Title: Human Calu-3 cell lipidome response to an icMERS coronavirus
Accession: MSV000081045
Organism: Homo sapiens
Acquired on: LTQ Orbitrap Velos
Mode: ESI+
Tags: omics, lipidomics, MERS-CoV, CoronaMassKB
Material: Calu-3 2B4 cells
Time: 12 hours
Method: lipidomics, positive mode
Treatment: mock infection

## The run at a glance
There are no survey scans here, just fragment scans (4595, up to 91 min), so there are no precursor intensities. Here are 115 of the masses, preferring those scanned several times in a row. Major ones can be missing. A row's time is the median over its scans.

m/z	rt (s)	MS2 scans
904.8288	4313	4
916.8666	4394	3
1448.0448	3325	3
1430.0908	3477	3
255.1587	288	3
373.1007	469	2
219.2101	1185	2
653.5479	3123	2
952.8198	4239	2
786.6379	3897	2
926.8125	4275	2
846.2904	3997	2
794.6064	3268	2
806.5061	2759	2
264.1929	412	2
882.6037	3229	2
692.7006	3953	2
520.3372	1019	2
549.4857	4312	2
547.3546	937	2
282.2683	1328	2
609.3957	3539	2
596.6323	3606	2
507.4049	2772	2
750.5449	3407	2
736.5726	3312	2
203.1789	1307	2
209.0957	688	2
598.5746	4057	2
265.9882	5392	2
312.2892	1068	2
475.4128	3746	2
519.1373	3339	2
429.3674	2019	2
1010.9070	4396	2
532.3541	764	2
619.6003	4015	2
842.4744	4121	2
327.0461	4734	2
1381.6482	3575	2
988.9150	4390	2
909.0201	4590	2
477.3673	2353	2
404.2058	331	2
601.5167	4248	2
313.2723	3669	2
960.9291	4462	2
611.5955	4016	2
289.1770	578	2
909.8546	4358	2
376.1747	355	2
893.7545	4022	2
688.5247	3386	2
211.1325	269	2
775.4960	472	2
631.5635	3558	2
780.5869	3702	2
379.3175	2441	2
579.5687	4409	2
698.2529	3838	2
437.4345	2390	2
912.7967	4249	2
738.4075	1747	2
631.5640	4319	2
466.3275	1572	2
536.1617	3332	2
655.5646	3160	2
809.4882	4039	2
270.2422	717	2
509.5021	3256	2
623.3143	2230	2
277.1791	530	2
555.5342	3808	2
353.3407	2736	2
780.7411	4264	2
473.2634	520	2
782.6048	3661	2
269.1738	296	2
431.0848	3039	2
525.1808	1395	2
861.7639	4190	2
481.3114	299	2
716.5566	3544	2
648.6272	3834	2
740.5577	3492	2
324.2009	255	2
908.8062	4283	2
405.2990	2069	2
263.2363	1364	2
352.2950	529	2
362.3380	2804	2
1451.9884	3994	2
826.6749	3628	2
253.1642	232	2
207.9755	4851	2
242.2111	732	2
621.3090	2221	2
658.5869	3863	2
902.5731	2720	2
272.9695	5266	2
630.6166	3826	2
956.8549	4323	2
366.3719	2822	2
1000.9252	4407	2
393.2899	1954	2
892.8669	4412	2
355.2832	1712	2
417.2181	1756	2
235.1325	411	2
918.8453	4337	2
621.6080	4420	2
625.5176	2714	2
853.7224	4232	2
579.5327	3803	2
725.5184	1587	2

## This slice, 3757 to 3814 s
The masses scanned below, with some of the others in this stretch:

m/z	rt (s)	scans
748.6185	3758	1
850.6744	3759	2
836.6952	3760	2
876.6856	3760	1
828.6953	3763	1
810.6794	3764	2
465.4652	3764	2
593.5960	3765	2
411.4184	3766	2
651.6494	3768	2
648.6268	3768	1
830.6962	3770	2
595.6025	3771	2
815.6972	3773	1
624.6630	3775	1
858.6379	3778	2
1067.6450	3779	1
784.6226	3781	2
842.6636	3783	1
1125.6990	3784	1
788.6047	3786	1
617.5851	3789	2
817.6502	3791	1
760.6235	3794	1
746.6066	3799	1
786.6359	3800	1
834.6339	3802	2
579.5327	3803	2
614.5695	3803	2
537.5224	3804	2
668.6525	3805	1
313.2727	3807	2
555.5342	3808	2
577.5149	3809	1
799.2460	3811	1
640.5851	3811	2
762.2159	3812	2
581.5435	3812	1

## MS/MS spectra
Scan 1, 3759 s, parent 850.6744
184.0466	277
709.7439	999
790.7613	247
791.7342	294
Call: Best ion formula, uncertain: C48H93NNaO9+. Another ion of the same compound would help confirm this.

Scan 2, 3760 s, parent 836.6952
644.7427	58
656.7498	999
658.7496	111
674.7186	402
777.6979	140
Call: The ion is C50H94NO8+. This scan alone may not settle the call. Much of the strong signal is not assigned to this ion.

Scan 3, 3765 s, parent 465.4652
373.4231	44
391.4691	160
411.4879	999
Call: Best ion formula, uncertain: C31H61O2+. Another ion of the same compound would help confirm this. Much of the strong signal is not assigned to this ion.

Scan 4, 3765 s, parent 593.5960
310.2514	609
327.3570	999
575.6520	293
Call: Best ion formula, uncertain: C38H77N2O2+. This scan alone may not settle the call. Much of the strong signal is not assigned to this ion.

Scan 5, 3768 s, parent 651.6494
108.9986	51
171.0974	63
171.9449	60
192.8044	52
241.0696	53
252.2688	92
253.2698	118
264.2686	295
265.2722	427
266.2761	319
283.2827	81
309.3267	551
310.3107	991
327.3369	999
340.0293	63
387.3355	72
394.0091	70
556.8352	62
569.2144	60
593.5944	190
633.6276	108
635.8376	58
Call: Likely inorganic or metal-containing ion. This scan alone may not settle the call.

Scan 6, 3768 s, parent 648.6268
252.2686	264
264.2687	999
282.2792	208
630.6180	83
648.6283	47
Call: Lipid: Cer 18:1;O2/24:1 (C42H81NO3, [M+H]+).
Peaks: 252.2686: C17H34N+; 264.2687: C18H34N+; 282.2792: C18H36NO+; 630.6180: C42H80NO2+ (H2O lost); 648.6283: C42H82NO3+ precursor

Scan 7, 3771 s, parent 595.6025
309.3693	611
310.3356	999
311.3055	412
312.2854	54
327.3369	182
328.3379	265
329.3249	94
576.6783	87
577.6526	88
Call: Best ion formula, uncertain: C38H77N2O2+. What was isolated is the M+2 isotope of that ion.

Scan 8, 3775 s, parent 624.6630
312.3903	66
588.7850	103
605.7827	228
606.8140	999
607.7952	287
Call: Best ion formula, uncertain: C41H86NO2+. This scan alone may not settle the call.

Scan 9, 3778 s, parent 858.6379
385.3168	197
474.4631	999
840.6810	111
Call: The ion is C51H89NO7P+. This scan alone may not settle the call.

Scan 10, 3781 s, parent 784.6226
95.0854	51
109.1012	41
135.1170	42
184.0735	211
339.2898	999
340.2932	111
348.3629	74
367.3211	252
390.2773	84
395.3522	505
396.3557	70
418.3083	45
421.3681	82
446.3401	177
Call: [M+H]+ of PE O-40:3, C45H86NO7P.
Peaks: 95.0854: C7H11+; 109.1012: C8H13+; 135.1170: C10H15+; 184.0735: C5H15NO4P+; 339.2898: C21H39O3+; 348.3629: C24H46N+; 367.3211: C23H43O3+; 390.2773: C20H41NO4P+; 395.3522: C25H47O3+; 418.3083: C22H45NO4P+; 421.3681: C27H49O3+; 446.3401: C24H49NO4P+

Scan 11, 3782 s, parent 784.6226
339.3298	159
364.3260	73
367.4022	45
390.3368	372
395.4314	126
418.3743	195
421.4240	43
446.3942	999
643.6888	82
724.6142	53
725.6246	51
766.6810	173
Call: The ion is C45H87NO7P+. This scan alone may not settle the call.

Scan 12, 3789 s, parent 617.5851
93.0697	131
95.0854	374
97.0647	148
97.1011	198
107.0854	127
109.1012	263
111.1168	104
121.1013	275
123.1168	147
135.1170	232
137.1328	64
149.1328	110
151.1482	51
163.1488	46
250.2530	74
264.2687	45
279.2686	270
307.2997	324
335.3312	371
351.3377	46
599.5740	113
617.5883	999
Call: Best ion formula, uncertain: C41H77O3+. This scan alone may not settle the call.
Peaks: 93.0697: C7H9+; 95.0854: C7H11+; 97.0647: C6H9O+; 97.1011: C7H13+; 107.0854: C8H11+; 109.1012: C8H13+; 111.1168: C8H15+; 121.1013: C9H13+; 123.1168: C9H15+; 135.1170: C10H15+; 137.1328: C10H17+; 149.1328: C11H17+; 151.1482: C11H19+; 163.1488: C12H19+; 279.2686: C19H35O+; 307.2997: C21H39O+; 335.3312: C23H43O+; 599.5740: C41H75O2+ (H2O lost); 617.5883: C41H77O3+ precursor

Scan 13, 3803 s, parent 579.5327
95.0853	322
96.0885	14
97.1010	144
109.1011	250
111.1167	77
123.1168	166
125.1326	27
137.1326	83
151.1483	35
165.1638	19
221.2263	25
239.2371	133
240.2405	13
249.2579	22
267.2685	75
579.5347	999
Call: Best ion formula, uncertain: C37H71O4+.
Peaks: 95.0853: C7H11+; 97.1010: C7H13+; 109.1011: C8H13+; 111.1167: C8H15+; 123.1168: C9H15+; 125.1326: C9H17+; 137.1326: C10H17+; 151.1483: C11H19+; 165.1638: C12H21+; 221.2263: C16H29+; 239.2371: C16H31O+; 249.2579: C18H33+; 267.2685: C18H35O+; 579.5347: C37H71O4+ precursor

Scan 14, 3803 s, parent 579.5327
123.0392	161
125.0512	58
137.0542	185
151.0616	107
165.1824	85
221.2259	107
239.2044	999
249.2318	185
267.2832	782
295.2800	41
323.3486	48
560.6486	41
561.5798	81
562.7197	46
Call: The ion is C37H71O4+. This scan alone may not settle the call.

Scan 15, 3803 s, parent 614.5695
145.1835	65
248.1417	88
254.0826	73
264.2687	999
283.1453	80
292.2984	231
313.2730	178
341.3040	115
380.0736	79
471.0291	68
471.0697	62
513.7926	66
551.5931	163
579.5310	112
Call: The ion is C37H76NO5+. Class: Glycerolipids. This scan alone may not settle the call.
Peaks: 264.2687: C18H34N+; 313.2730: C19H37O3+; 341.3040: C21H41O3+

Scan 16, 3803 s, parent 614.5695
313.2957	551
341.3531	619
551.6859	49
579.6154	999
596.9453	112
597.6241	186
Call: Best ion formula, uncertain: C37H76NO5+. This scan alone may not settle the call.

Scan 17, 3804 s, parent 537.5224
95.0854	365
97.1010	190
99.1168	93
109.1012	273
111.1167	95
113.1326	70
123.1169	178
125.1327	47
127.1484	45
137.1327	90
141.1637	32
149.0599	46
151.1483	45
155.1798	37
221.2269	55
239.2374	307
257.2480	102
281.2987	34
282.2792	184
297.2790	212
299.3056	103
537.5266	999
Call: Best ion formula, uncertain: C35H69O3+. Another ion of the same compound would help confirm this.
Peaks: 95.0854: C7H11+; 97.1010: C7H13+; 99.1168: C7H15+; 109.1012: C8H13+; 111.1167: C8H15+; 113.1326: C8H17+; 123.1169: C9H15+; 125.1327: C9H17+; 127.1484: C9H19+; 137.1327: C10H17+; 141.1637: C10H21+; 151.1483: C11H19+; 155.1798: C11H23+; 221.2269: C16H29+; 239.2374: C16H31O+; 257.2480: C16H33O2+; 297.2790: C19H37O2+; 537.5266: C35H69O3+ precursor

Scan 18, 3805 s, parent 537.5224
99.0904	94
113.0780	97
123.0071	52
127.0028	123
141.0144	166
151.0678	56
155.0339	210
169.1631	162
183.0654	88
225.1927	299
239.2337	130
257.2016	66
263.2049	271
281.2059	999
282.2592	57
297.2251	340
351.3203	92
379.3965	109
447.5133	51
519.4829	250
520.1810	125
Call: Best ion formula, uncertain: C35H69O3+. Another ion of the same compound would help confirm this. Much of the strong signal is not assigned to this ion.

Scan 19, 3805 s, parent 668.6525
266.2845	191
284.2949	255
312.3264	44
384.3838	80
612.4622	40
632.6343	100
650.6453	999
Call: Ion C42H86NO4+, likely [M+H]+ of C42H85NO4; structure open.
Peaks: 266.2845: C18H36N+; 284.2949: C18H38NO+; 312.3264: C20H42NO+; 384.3838: C24H50NO2+; 632.6343: C42H82NO2+ (2 H2O lost); 650.6453: C42H84NO3+ (H2O lost)

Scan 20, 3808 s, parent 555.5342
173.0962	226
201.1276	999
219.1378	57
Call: Best ion formula, uncertain: C35H71O4+. This scan alone may not settle the call.

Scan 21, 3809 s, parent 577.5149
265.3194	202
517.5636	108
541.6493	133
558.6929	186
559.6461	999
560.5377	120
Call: Likely inorganic or metal-containing ion.

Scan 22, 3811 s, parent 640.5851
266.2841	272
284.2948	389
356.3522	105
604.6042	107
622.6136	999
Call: The ion is C39H78NO5+. Much of the strong signal is not assigned to this ion.

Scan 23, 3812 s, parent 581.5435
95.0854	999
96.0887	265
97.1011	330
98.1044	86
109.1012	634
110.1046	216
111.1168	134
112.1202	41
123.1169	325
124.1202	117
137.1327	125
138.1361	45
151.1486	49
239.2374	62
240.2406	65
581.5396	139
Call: Low-mass fragments fit 137.1327 C10H17+, 123.1169 C9H15+, 111.1168 C8H15+, 109.1012 C8H13+, 97.1011 C7H13+, 95.0854 C7H11+.

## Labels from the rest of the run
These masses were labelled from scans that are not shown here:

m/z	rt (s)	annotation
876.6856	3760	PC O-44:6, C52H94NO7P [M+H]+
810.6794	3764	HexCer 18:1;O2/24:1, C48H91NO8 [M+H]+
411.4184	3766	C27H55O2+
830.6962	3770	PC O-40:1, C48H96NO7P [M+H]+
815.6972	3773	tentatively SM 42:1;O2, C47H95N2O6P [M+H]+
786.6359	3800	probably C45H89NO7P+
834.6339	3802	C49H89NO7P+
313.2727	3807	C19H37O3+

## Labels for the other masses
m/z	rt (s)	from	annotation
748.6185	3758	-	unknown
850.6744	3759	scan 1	tentatively C48H93NNaO9+
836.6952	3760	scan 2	probably C50H94NO8+ (the spectrum may be mixed)
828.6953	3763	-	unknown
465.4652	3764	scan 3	tentatively C31H61O2+ (the spectrum may be mixed)
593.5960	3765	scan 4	tentatively C38H77N2O2+ (the spectrum may be mixed)
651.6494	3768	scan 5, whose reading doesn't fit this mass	unknown
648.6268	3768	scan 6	Cer 18:1;O2/24:1, C42H81NO3 [M+H]+
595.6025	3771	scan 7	perhaps an isotope peak of C38H77N2O2+
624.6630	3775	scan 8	tentatively C41H86NO2+
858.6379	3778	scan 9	probably C51H89NO7P+
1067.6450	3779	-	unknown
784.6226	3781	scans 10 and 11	PE O-40:3, C45H86NO7P [M+H]+
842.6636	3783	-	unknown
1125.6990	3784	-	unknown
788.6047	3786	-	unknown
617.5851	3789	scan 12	tentatively C41H77O3+
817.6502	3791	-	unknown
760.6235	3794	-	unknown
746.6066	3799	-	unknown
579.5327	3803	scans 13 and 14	tentatively C37H71O4+
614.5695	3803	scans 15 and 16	probably C37H76NO5+
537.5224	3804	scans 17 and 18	tentatively C35H69O3+
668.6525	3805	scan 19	probably C42H85NO4 [M+H]+
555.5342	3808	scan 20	tentatively C35H71O4+
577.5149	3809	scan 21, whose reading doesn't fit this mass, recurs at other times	unknown (perhaps background, or a peak's tail)
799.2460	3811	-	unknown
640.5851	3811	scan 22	probably C39H78NO5+ (the spectrum may be mixed)
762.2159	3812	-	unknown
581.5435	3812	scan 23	unknown